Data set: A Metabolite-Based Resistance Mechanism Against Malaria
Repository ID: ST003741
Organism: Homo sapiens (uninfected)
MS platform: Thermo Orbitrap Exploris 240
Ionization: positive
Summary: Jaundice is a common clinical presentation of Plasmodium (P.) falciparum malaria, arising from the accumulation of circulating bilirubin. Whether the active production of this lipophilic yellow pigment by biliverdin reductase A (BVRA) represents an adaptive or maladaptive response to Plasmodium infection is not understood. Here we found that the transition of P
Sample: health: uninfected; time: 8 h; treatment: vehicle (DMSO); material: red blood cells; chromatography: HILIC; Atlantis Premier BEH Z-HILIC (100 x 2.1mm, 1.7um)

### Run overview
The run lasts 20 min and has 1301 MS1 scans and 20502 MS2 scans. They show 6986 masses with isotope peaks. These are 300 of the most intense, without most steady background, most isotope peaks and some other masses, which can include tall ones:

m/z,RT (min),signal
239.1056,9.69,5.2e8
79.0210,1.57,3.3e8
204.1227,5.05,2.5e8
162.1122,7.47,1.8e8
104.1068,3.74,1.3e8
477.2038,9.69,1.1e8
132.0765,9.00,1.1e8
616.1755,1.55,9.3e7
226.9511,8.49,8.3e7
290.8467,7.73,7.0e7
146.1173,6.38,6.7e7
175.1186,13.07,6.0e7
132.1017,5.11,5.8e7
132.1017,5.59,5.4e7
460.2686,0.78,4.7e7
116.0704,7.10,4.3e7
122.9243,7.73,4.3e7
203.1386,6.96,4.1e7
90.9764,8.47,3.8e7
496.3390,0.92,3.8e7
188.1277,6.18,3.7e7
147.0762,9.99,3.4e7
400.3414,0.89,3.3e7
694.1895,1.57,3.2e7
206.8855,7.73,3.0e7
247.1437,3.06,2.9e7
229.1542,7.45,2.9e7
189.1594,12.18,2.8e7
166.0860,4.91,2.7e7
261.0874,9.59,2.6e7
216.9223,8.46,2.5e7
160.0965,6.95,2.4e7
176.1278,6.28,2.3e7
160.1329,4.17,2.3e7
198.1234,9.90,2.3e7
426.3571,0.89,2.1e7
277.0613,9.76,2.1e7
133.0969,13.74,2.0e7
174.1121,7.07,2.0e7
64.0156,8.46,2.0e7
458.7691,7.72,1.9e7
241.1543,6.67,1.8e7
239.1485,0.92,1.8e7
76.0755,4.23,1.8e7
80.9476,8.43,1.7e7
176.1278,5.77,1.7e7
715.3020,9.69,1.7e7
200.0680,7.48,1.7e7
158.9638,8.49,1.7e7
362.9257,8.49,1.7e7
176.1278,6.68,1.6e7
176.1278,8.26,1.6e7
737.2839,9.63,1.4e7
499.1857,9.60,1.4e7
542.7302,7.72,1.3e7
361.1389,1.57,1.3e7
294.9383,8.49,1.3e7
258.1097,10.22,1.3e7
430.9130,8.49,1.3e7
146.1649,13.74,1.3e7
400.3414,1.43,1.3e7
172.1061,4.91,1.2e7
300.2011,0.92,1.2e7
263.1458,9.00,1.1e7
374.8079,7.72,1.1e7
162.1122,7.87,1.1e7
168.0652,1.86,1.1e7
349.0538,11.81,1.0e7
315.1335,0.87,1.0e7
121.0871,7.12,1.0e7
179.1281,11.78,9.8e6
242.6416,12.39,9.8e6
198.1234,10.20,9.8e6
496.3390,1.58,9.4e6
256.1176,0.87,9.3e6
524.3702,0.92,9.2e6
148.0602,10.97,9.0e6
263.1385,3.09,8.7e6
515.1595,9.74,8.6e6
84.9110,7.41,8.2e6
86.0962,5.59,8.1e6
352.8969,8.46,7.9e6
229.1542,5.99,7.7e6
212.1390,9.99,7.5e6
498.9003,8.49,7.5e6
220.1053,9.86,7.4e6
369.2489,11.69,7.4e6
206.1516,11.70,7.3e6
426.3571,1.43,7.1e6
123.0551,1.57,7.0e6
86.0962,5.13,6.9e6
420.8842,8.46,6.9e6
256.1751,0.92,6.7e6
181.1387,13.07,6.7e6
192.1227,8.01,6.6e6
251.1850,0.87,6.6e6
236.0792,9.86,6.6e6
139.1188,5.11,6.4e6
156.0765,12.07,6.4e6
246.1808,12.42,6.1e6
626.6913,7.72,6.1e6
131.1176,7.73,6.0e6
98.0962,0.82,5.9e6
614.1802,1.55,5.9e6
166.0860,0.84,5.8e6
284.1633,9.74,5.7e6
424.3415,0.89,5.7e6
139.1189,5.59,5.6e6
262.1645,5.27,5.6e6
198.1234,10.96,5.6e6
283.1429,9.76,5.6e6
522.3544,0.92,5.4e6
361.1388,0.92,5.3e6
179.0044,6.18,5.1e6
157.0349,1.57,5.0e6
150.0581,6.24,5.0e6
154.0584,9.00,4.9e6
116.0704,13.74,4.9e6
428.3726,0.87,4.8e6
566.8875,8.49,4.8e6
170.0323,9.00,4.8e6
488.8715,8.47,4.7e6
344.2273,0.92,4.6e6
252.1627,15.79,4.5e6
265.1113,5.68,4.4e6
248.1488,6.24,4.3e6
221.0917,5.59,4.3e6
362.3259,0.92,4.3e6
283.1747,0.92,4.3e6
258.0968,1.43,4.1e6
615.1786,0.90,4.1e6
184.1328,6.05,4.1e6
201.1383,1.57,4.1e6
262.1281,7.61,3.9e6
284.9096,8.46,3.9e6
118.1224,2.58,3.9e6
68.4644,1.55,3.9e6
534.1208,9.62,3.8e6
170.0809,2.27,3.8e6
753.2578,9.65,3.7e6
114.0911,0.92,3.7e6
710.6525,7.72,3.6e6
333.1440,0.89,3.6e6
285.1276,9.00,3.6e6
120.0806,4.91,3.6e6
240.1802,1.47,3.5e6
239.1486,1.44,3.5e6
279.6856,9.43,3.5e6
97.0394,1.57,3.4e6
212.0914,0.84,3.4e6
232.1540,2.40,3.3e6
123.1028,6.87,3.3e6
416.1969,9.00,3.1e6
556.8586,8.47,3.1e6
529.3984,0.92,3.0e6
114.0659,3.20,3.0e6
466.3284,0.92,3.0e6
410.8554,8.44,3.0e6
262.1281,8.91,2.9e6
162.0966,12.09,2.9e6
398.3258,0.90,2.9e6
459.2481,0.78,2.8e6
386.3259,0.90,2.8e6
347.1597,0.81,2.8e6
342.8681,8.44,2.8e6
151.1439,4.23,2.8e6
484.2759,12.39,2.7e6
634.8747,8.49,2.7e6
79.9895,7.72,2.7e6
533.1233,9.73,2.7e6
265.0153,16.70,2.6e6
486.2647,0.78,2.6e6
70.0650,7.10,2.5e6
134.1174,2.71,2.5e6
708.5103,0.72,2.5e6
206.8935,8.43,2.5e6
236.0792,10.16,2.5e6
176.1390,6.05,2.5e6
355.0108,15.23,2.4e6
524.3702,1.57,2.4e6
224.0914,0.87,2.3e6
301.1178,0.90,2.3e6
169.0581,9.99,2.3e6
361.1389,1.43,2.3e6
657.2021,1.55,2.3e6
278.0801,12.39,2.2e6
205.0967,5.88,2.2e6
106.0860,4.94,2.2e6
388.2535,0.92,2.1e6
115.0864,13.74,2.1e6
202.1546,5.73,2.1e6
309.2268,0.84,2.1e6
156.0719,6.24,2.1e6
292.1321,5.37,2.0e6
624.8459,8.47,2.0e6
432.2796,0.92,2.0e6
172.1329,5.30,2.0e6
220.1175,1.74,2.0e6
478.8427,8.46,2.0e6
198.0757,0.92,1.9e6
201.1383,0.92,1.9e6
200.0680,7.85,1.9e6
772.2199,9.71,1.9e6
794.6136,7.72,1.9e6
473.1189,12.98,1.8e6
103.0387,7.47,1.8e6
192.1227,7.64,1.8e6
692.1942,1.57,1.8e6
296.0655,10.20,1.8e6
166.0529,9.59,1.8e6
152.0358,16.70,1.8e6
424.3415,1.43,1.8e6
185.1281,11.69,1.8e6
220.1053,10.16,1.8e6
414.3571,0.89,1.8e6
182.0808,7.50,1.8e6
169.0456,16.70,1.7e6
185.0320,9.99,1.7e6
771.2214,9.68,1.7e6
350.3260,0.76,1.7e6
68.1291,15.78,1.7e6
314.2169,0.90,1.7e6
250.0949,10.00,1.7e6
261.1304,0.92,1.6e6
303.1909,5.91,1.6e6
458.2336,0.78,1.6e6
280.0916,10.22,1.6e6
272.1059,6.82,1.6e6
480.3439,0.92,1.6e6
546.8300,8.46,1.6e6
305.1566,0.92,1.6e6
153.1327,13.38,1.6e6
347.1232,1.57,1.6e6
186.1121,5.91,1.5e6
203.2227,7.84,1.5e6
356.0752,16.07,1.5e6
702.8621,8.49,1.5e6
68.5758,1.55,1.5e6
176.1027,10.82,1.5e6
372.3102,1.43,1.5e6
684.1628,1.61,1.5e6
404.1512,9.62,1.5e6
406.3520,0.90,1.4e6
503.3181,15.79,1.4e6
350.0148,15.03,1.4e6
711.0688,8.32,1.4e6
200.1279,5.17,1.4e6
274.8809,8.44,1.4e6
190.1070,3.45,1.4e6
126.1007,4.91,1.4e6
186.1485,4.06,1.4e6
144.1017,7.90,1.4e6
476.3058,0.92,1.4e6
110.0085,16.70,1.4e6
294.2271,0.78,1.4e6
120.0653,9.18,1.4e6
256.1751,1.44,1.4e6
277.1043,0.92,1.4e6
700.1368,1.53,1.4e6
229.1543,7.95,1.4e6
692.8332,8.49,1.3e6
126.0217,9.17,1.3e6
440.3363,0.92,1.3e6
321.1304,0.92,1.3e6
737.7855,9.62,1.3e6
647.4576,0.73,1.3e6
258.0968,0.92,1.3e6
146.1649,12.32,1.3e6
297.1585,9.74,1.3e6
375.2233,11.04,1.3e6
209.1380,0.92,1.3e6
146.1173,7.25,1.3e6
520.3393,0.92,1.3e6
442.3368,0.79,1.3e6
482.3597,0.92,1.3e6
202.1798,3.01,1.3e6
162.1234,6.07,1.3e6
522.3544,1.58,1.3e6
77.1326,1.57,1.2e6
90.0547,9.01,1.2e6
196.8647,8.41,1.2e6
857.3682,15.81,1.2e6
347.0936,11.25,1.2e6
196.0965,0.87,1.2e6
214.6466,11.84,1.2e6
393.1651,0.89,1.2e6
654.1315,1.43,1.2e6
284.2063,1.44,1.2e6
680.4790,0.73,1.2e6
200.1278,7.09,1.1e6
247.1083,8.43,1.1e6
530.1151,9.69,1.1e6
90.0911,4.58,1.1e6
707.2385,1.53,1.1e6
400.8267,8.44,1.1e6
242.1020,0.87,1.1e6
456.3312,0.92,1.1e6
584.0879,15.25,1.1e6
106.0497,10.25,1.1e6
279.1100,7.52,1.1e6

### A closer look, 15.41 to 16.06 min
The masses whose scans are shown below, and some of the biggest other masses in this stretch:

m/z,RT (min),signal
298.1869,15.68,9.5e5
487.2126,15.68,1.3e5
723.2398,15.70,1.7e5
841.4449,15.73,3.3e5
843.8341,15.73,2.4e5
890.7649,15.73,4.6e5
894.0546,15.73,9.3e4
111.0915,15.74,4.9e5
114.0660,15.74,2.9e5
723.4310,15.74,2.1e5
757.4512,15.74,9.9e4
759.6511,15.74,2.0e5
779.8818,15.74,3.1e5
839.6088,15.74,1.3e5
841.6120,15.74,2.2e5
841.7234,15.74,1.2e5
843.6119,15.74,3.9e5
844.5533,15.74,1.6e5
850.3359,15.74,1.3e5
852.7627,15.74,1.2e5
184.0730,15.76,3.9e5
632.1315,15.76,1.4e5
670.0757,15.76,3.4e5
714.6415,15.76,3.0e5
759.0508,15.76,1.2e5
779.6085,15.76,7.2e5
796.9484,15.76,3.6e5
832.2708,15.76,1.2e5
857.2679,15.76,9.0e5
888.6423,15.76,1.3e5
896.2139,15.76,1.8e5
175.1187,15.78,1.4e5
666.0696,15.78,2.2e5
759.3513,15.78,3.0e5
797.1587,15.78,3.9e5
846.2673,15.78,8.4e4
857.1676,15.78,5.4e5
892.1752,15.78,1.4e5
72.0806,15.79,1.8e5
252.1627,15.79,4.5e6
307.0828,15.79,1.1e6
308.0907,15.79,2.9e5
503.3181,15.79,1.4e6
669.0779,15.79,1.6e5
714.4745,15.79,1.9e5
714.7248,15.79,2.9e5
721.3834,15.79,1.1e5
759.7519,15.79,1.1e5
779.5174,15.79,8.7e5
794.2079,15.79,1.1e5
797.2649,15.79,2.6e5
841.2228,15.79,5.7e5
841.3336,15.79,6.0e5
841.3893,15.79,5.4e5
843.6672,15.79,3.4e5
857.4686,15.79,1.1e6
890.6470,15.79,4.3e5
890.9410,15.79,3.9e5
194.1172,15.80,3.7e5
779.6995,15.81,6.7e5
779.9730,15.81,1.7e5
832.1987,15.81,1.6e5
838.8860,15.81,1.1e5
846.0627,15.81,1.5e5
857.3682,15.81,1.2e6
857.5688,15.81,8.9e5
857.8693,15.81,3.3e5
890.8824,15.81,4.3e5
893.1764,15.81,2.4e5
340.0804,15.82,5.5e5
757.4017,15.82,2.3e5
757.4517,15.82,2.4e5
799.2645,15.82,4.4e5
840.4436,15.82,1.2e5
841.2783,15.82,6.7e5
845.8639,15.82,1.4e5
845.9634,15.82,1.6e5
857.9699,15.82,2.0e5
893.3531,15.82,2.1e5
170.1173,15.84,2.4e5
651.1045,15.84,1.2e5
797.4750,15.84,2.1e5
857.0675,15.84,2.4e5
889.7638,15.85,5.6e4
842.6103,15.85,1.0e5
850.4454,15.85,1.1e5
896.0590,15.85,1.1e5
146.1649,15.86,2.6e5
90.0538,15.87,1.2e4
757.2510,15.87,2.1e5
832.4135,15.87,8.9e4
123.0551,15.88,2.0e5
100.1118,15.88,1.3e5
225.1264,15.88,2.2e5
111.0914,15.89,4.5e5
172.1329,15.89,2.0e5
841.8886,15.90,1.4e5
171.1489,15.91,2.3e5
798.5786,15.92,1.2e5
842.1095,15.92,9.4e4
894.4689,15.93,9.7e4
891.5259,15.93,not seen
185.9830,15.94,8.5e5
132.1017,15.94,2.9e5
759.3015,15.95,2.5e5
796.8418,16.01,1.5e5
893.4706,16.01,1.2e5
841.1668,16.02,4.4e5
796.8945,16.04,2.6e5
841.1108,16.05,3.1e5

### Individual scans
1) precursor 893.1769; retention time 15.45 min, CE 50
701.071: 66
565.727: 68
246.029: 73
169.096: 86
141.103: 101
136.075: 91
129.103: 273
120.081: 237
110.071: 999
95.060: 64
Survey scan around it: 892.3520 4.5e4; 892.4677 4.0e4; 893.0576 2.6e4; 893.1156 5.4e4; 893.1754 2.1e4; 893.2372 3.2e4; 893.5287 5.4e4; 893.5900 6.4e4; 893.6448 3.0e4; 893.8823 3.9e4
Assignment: No confident formula. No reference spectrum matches. The spectrum may be mixed.

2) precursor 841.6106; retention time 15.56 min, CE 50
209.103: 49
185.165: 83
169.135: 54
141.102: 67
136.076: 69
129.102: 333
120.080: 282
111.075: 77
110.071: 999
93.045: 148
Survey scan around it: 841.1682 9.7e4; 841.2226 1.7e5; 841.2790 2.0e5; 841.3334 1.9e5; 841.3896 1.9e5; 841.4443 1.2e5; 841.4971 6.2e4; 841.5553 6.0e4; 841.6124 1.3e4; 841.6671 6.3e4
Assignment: No confident formula. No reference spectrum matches. The spectrum may be mixed.

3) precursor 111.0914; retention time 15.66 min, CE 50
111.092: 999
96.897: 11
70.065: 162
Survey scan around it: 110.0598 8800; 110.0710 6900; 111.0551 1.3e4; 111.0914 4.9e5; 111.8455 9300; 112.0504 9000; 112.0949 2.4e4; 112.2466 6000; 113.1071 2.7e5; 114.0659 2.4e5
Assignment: The ion is C6H11N2+. This scan alone may not settle the call.

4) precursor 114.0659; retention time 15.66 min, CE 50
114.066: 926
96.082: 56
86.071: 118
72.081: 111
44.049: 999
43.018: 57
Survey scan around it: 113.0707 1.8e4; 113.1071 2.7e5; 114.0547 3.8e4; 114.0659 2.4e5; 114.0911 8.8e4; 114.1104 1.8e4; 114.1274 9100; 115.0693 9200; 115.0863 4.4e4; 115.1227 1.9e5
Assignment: Mass differences fit CO to 86.071. Likely Creatinine, CN1CC(=O)NC1=N (C4H7N3O, [M+H]+). Likely class: Carboxylic acids and derivatives.
Possible structures for C4H7N3O [M+H]+ (probability):
Creatinine, CN1CC(=O)NC1=N 0.87
none of these 0.13

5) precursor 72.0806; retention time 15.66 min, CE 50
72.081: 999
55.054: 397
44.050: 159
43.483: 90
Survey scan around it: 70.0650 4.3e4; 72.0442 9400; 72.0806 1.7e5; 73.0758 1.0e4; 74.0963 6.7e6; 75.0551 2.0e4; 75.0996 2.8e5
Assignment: Mass differences fit NH3 to 55.054, C2H4 to 44.050. Assigned product ions: 55.054 C4H7+, 44.050 C2H6N+. Likely formula C4H9N ([M+H]+, ion C4H10N+).
Possible structures (probability):
Pyrrolidine, C1CCNC1 as [M+H]+ 0.22
1-aminobutan-2-ol, CCC(O)CN as [M+H-H2O]+ 0.03
none of these 0.75

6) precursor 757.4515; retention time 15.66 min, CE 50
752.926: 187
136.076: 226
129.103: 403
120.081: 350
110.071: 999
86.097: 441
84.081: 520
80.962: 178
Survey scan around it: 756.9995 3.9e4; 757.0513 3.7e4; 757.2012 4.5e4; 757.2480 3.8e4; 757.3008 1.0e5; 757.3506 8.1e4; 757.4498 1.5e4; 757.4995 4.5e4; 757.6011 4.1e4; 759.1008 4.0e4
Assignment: No confident formula. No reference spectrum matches. The spectrum may be mixed.

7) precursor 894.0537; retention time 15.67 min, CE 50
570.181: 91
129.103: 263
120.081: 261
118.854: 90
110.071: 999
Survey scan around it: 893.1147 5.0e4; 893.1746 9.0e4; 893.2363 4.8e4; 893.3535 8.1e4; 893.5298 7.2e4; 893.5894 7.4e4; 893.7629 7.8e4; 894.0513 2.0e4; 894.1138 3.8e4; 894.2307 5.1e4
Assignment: No confident formula. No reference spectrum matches. The spectrum may be mixed.

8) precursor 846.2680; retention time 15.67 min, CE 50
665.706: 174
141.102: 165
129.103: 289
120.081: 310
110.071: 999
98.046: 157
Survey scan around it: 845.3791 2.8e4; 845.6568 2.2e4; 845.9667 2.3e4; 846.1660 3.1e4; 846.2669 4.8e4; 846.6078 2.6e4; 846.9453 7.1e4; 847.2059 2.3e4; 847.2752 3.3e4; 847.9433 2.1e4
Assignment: No confident formula. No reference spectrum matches. The spectrum may be mixed.

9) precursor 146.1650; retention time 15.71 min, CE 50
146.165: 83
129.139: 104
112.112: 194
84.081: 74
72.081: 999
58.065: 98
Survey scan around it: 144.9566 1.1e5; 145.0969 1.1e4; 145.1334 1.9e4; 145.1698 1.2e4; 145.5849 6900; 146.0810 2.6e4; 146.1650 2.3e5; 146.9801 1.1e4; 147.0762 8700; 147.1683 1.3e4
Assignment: Neutral losses: H3N (ammonia) to 129.139. [M+H]+, C7H19N3, C(N)CCCNCCCN, spermidine [level 2]

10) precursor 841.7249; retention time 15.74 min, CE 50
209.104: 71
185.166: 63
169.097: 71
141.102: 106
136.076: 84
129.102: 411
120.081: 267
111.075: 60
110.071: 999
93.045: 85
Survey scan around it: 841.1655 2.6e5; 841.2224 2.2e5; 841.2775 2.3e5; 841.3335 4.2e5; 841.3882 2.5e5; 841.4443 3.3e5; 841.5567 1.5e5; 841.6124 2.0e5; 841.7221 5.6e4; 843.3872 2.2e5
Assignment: No confident formula. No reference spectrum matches. The spectrum may be mixed.

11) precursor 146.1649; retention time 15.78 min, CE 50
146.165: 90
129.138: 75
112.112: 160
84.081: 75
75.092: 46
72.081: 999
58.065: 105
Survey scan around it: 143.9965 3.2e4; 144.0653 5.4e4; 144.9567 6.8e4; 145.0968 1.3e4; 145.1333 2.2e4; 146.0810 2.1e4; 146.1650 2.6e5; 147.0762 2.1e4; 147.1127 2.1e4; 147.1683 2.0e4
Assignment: Losses: H3N (ammonia) to 129.138. [M+H]+, C7H19N3, C(CCN)NCCCCN, spermidine [level 2]

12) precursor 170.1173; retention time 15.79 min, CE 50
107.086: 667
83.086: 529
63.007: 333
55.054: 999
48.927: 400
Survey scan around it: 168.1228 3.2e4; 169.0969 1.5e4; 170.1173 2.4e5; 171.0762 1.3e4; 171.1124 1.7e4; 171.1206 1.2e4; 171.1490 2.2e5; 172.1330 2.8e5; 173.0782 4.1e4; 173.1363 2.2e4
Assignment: Fragment formulas: 107.086 C8H11+, 83.086 C6H11+, 55.054 C4H7+. The ion is C9H16NO2+.

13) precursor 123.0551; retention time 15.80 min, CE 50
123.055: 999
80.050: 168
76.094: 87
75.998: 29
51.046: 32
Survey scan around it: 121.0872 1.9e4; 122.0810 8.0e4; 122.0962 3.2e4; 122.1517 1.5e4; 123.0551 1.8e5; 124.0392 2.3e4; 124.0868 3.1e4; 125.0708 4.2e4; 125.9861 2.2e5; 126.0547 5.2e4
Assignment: Likely formula C6H6N2O ([M+H]+, ion C6H7N2O+).
Possible structures for C6H6N2O [M+H]+ (probability):
Nicotinamide, NC(=O)c1cccnc1 0.43
Isonicotinamide, NC(=O)c1ccncc1 0.10
4H-pyrrolo[1,2-e][1,2,5]oxadiazine, C1=NOc2cccn2C1 0.06
none of these 0.41

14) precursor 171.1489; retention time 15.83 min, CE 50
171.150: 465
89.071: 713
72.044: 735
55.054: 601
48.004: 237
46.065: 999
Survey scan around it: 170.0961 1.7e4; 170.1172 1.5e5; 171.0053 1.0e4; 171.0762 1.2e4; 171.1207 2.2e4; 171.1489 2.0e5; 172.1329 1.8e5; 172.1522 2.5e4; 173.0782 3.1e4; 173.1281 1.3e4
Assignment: Fragments: 89.071 C3H9N2O+, 72.044 C3H6NO+, 46.065 C2H8N+. Likely formula C9H18N2O ([M+H]+, ion C9H19N2O+). Likely class: Organic carbonic acids and derivatives.
Possible structures for C9H18N2O [M+H]+ (probability):
3-Cyclohexyl-1,1-dimethylurea, CN(C)C(=O)NC1CCCCC1 0.31
none of these 0.69

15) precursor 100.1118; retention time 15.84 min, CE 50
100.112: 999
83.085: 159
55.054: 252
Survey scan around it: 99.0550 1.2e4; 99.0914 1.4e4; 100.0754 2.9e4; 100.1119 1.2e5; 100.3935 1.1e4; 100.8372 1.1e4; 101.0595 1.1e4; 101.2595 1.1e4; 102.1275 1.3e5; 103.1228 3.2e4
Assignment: Fragment formulas: 83.085 C6H11+, 55.054 C4H7+. The ion is C6H14N+.

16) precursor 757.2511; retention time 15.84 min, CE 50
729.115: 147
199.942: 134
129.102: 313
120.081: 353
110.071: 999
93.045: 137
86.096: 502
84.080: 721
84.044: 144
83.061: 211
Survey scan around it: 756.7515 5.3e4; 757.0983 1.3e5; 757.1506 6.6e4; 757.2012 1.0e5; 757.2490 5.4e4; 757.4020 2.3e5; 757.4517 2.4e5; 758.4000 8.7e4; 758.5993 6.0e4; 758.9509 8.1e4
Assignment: No confident formula. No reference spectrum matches. The spectrum may be mixed.

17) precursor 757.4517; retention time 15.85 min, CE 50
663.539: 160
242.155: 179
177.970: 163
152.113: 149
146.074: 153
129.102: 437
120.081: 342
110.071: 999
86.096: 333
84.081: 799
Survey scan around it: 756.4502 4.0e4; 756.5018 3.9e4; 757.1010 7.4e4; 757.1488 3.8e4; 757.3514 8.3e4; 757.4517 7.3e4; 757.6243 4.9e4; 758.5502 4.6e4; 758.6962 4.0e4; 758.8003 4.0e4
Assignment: No confident formula. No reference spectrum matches. The spectrum may be mixed.

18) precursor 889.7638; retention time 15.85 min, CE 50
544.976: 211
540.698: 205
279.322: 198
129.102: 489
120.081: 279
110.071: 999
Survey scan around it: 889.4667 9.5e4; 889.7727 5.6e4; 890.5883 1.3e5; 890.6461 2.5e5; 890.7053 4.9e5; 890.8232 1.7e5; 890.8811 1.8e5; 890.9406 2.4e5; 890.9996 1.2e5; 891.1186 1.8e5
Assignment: No confident formula. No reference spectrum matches.

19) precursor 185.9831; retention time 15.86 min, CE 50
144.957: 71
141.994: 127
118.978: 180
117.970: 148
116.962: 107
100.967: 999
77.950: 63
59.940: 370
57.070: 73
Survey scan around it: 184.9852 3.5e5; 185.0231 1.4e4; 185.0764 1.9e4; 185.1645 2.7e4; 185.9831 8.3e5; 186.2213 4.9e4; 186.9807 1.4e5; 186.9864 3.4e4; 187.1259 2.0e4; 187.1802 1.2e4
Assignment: Likely inorganic or metal-containing ion.

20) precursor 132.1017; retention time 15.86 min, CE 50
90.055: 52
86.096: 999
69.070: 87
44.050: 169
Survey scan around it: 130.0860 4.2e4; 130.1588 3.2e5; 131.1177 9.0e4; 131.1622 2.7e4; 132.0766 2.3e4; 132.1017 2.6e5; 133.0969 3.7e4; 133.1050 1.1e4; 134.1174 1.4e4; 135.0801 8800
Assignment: Mass differences fit CH2O2 to 86.096. Peaks explained: 90.055 C3H8NO2+, 86.096 C5H12N+, 69.070 C5H9+, 44.050 C2H6N+. Likely Leucine, CC(C)CC(N)C(=O)O or a close isomer (C6H13NO2, [M+H]+).

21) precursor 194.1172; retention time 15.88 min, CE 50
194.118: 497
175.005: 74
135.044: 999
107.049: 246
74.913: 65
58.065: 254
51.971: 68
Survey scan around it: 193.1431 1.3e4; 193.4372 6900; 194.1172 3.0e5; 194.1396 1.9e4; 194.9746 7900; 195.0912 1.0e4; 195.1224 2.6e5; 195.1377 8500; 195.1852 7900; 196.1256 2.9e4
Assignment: Mass differences fit C3H9N to 135.044. No confident formula. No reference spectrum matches.

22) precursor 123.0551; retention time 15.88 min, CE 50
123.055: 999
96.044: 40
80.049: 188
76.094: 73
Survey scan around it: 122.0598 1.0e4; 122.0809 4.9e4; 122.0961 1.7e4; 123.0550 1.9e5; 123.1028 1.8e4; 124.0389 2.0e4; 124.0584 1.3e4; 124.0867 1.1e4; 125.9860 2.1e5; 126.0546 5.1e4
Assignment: Mass differences fit HCN to 96.044, HNCO to 80.049. Fragments: 96.044 C5H6NO+, 80.049 C5H6N+. Likely formula C6H6N2O ([M+H]+, ion C6H7N2O+).
Possible structures for C6H6N2O [M+H]+ (probability):
Nicotinamide, NC(=O)c1cccnc1 0.49
Isonicotinamide, NC(=O)c1ccncc1 0.14
CC1=NNC(=O)C12C=C2 (in silico) 0.03
none of these 0.34

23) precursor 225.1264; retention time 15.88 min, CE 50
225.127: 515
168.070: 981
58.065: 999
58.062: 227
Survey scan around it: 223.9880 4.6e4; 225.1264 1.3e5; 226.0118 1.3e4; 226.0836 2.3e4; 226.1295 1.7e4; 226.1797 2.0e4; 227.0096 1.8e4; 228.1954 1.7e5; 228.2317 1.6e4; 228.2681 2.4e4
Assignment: Likely formula C8H20N2O3S ([M+H]+, ion C8H21N2O3S+). This scan alone may not settle the call.

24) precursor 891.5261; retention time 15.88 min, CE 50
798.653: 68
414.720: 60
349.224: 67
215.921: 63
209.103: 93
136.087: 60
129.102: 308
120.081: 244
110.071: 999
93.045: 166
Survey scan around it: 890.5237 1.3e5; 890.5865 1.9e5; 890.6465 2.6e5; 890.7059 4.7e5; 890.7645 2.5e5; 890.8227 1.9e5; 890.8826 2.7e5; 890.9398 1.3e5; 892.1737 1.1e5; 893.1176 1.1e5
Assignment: Best ion formula, uncertain: C46H69N10O8+. What was isolated is the M+2 isotope of that ion.

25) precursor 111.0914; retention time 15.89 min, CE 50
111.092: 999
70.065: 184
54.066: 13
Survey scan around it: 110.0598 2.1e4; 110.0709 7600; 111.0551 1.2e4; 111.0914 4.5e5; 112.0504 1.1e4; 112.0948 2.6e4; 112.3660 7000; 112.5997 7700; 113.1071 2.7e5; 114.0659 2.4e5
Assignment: The ion is C6H11N2+. This scan alone may not settle the call.

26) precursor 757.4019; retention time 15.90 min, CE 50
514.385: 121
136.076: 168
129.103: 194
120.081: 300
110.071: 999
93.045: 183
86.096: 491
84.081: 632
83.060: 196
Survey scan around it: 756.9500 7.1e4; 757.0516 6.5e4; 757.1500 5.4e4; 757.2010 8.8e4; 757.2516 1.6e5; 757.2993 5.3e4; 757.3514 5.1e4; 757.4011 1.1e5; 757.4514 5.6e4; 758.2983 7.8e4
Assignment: No confident formula. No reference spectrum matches. The spectrum may be mixed.

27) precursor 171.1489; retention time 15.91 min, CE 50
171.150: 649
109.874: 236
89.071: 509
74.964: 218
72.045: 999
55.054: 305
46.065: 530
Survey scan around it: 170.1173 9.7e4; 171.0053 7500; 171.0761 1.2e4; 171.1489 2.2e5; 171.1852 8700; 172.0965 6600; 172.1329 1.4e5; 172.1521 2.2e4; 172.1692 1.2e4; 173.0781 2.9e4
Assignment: Likely 3-Cyclohexyl-1,1-dimethylurea, CN(C)C(=O)NC1CCCCC1 (C9H18N2O, [M+H]+).
Possible structures for C9H18N2O [M+H]+ (probability):
3-Cyclohexyl-1,1-dimethylurea, CN(C)C(=O)NC1CCCCC1 0.90
none of these 0.10

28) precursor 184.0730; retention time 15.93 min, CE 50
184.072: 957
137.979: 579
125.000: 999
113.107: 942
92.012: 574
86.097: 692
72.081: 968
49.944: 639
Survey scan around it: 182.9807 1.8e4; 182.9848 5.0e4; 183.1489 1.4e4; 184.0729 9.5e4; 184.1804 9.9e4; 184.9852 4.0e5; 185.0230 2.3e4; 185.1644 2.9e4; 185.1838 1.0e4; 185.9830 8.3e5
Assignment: Mass differences fit C3H9N to 125.000, H3PO4 to 86.097. Assigned product ions: 125.000 C2H6O4P+, 86.097 C5H12N+, 72.081 C4H10N+. The ion is C5H15NO4P+. May be an in-source fragment. The spectrum may be mixed.

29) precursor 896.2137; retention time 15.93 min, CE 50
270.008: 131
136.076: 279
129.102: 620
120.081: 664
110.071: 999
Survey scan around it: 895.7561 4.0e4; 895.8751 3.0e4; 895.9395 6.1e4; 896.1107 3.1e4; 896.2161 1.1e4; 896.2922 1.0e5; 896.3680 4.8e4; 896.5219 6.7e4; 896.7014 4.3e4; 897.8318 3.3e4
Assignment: No confident formula. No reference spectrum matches. The spectrum may be mixed.

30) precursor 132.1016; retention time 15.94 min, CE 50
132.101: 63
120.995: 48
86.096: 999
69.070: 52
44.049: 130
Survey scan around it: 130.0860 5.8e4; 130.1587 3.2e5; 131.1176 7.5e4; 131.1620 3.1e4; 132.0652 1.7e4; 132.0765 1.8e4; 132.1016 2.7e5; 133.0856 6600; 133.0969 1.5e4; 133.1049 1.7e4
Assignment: Mass differences fit CH2O2 to 86.096. Assigned ions: 86.096 C5H12N+, 44.049 C2H6N+. Likely Leucine, CC(C)CC(N)C(=O)O or a close isomer (C6H13NO2, [M+H]+). Likely class: Carboxylic acids and derivatives.

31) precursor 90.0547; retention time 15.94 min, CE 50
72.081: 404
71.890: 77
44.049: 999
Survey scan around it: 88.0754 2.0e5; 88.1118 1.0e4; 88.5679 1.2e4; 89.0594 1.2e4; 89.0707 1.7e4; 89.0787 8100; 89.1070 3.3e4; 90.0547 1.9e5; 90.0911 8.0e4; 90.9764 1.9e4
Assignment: Mass differences fit CH2O2 to 44.049. Likely formula C3H7NO2 ([M+H]+, ion C3H8NO2+).
Possible structures for C3H7NO2 [M+H]+ (probability):
beta-Alanine, NCCC(=O)O 0.14
Sarcosine, CNCC(=O)O 0.03
Alanine, CC(N)C(=O)O 0.03
none of these 0.80

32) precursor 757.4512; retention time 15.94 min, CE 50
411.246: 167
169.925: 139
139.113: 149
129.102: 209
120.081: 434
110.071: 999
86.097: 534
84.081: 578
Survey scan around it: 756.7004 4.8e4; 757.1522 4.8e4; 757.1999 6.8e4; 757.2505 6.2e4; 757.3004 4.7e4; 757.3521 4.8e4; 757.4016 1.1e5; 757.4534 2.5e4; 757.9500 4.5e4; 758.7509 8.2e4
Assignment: No confident formula. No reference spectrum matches. The spectrum may be mixed.

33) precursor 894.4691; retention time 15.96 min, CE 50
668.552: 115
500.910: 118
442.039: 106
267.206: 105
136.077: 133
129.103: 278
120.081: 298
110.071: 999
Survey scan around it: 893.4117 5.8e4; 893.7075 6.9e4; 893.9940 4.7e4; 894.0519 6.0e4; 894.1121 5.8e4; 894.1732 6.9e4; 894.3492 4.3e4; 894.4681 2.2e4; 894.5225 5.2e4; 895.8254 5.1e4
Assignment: No confident formula. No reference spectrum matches. The spectrum may be mixed.

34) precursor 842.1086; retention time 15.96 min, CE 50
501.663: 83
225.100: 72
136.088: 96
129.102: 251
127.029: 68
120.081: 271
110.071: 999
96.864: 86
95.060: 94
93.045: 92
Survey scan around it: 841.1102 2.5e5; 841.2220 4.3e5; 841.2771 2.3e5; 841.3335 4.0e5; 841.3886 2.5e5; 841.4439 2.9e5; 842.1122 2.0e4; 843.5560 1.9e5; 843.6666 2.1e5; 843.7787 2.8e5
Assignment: No confident formula. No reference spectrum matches. The spectrum may be mixed.

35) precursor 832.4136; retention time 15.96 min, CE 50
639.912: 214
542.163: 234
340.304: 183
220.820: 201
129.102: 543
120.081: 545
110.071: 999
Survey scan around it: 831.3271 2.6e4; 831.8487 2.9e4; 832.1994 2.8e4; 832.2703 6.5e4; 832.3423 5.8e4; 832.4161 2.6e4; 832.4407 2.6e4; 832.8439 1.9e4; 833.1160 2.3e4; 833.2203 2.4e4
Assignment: No confident formula. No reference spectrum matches. The spectrum may be mixed.

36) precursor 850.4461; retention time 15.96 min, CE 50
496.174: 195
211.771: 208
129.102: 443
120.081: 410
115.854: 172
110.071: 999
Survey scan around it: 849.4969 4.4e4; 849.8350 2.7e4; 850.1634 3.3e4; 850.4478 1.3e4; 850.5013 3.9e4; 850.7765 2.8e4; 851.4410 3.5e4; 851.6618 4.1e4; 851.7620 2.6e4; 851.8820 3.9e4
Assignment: No confident formula. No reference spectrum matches. The spectrum may be mixed.

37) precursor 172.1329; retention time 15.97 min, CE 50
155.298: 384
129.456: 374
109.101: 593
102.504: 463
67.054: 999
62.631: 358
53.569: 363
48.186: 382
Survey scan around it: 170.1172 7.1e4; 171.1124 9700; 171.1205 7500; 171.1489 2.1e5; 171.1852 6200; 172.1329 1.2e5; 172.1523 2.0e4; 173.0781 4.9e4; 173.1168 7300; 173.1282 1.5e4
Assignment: Peaks explained: 109.101 C8H13+, 67.054 C5H7+. The ion is C9H18NO2+. Some main peaks are unassigned, so the spectrum may be mixed.

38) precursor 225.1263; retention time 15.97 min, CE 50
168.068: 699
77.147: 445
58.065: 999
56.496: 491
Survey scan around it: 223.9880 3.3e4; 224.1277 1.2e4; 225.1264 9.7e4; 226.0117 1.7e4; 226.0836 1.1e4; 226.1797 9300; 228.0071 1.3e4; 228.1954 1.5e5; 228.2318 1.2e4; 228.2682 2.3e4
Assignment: Fragments: 168.068 C5H14NO3S+, 58.065 C3H8N+. The ion is C8H21N2O3S+.

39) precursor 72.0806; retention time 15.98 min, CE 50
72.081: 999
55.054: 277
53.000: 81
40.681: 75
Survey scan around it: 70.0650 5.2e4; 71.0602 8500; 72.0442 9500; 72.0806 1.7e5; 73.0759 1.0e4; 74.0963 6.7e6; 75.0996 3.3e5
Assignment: Mass differences fit NH3 to 55.054. The ion is C4H10N+. This scan alone may not settle the call.

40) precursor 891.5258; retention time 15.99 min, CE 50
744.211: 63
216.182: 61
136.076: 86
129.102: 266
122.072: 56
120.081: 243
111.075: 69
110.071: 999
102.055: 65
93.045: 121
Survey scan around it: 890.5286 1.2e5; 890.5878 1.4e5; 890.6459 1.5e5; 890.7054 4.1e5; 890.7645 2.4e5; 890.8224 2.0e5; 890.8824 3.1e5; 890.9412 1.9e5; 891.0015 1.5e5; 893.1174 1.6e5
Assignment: No confident formula. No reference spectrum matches.

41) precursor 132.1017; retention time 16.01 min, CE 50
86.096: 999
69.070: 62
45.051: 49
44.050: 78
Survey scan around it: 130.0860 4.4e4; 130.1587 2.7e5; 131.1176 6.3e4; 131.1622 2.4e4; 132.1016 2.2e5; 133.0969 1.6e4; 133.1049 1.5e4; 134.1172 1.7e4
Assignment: Mass differences fit CH2O2 to 86.096. Fragment formulas: 86.096 C5H12N+, 69.070 C5H9+, 44.050 C2H6N+. Likely Leucine, CC(C)CC(N)C(=O)O or a close isomer (C6H13NO2, [M+H]+).

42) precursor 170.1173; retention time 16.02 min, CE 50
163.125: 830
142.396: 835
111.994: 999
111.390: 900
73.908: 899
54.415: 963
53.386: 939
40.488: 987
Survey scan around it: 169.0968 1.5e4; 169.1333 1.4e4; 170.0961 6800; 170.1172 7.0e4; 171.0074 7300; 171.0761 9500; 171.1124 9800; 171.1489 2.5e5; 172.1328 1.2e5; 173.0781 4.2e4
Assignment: The ion is C9H16NO2+. Some main peaks are unassigned, so the spectrum may be mixed.

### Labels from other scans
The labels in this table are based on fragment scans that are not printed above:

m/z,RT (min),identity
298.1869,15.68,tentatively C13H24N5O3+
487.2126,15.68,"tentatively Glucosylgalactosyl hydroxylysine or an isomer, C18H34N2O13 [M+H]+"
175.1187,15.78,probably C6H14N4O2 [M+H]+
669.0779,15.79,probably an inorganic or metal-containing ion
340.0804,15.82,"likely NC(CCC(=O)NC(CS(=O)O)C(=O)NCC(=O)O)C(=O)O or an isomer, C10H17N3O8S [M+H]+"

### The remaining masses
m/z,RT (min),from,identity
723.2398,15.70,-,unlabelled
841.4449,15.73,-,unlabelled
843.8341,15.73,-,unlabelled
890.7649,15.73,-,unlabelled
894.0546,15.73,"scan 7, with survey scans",probably an isotope peak of 892.0585
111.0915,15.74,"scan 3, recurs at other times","probably C6H11N2+ (perhaps background, or a peak's tail)"
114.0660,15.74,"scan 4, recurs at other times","likely Creatinine, C4H7N3O [M+H]+ (perhaps background, or a peak's tail)"
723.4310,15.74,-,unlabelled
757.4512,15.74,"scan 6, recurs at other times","unlabelled (perhaps background, or a peak's tail)"
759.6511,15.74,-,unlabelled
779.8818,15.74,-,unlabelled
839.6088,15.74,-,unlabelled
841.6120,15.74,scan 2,unlabelled
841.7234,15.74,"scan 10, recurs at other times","unlabelled (perhaps background, or a peak's tail)"
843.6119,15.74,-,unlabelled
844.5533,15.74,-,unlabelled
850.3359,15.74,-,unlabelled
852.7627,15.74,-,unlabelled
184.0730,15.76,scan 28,probably C5H15NO4P+ (the spectrum may be mixed)
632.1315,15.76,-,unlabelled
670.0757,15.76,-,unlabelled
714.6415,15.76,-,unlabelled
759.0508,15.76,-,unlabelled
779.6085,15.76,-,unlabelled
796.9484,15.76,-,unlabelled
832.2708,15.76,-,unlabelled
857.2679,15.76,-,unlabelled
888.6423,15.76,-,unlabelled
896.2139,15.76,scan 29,unlabelled
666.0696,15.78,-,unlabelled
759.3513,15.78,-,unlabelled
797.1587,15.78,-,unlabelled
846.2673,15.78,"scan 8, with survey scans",probably an isotope peak of 845.7625
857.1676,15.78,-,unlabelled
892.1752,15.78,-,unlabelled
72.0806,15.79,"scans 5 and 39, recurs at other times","probably C4H9N [M+H]+ (perhaps background, or a peak's tail)"
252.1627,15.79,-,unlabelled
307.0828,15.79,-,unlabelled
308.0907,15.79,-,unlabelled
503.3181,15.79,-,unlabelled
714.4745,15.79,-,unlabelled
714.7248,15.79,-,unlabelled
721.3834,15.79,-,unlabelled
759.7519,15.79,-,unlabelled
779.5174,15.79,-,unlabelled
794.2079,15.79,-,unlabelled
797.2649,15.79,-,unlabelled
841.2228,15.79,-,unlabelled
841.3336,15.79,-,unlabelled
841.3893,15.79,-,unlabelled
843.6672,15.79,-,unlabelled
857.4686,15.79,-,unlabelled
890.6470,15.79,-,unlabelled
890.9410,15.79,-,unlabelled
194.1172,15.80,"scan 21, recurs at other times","unlabelled (perhaps background, or a peak's tail)"
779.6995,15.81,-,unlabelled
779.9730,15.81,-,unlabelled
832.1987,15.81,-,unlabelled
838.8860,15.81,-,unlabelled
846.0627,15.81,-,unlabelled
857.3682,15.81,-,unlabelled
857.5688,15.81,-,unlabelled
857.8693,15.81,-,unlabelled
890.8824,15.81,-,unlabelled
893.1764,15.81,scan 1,unlabelled
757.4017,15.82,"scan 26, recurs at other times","unlabelled (perhaps background, or a peak's tail)"
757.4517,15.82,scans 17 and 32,unlabelled
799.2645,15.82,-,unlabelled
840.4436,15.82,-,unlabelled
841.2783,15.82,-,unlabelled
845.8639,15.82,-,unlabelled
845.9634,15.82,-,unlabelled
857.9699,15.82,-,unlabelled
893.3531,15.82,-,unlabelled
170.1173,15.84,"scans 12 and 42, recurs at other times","C9H16NO2+ (perhaps background, or a peak's tail)"
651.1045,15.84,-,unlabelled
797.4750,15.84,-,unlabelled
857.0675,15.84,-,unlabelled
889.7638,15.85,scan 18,unlabelled
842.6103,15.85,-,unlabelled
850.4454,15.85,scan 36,unlabelled
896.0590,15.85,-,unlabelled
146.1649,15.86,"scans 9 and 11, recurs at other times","putatively spermidine, C7H19N3 [M+H]+ (perhaps background, or a peak's tail)"
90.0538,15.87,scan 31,probably C3H7NO2 [M+H]+
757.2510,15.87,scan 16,unlabelled
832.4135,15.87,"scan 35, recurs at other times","unlabelled (perhaps background, or a peak's tail)"
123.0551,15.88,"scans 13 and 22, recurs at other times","probably C6H6N2O [M+H]+ (perhaps background, or a peak's tail)"
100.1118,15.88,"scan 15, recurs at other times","C6H14N+ (perhaps background, or a peak's tail)"
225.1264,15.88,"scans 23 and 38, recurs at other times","probably C8H20N2O3S [M+H]+ (perhaps background, or a peak's tail)"
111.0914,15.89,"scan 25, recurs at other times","probably C6H11N2+ (perhaps background, or a peak's tail)"
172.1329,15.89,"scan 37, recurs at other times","probably C9H18NO2+ (the spectrum may be mixed) (perhaps background, or a peak's tail)"
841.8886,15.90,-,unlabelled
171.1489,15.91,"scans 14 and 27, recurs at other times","likely 3-Cyclohexyl-1,1-dimethylurea, C9H18N2O [M+H]+ (perhaps background, or a peak's tail)"
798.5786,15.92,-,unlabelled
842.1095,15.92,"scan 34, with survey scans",probably an isotope peak of 841.7787
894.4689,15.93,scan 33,unlabelled
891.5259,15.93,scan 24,"perhaps an isotope peak of C46H69N10O8+ (not in the survey scan, so doubtful)"
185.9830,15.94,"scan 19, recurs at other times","probably an inorganic or metal-containing ion (perhaps background, or a peak's tail)"
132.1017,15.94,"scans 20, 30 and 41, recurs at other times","likely Leucine or an isomer, C6H13NO2 [M+H]+ (perhaps background, or a peak's tail)"
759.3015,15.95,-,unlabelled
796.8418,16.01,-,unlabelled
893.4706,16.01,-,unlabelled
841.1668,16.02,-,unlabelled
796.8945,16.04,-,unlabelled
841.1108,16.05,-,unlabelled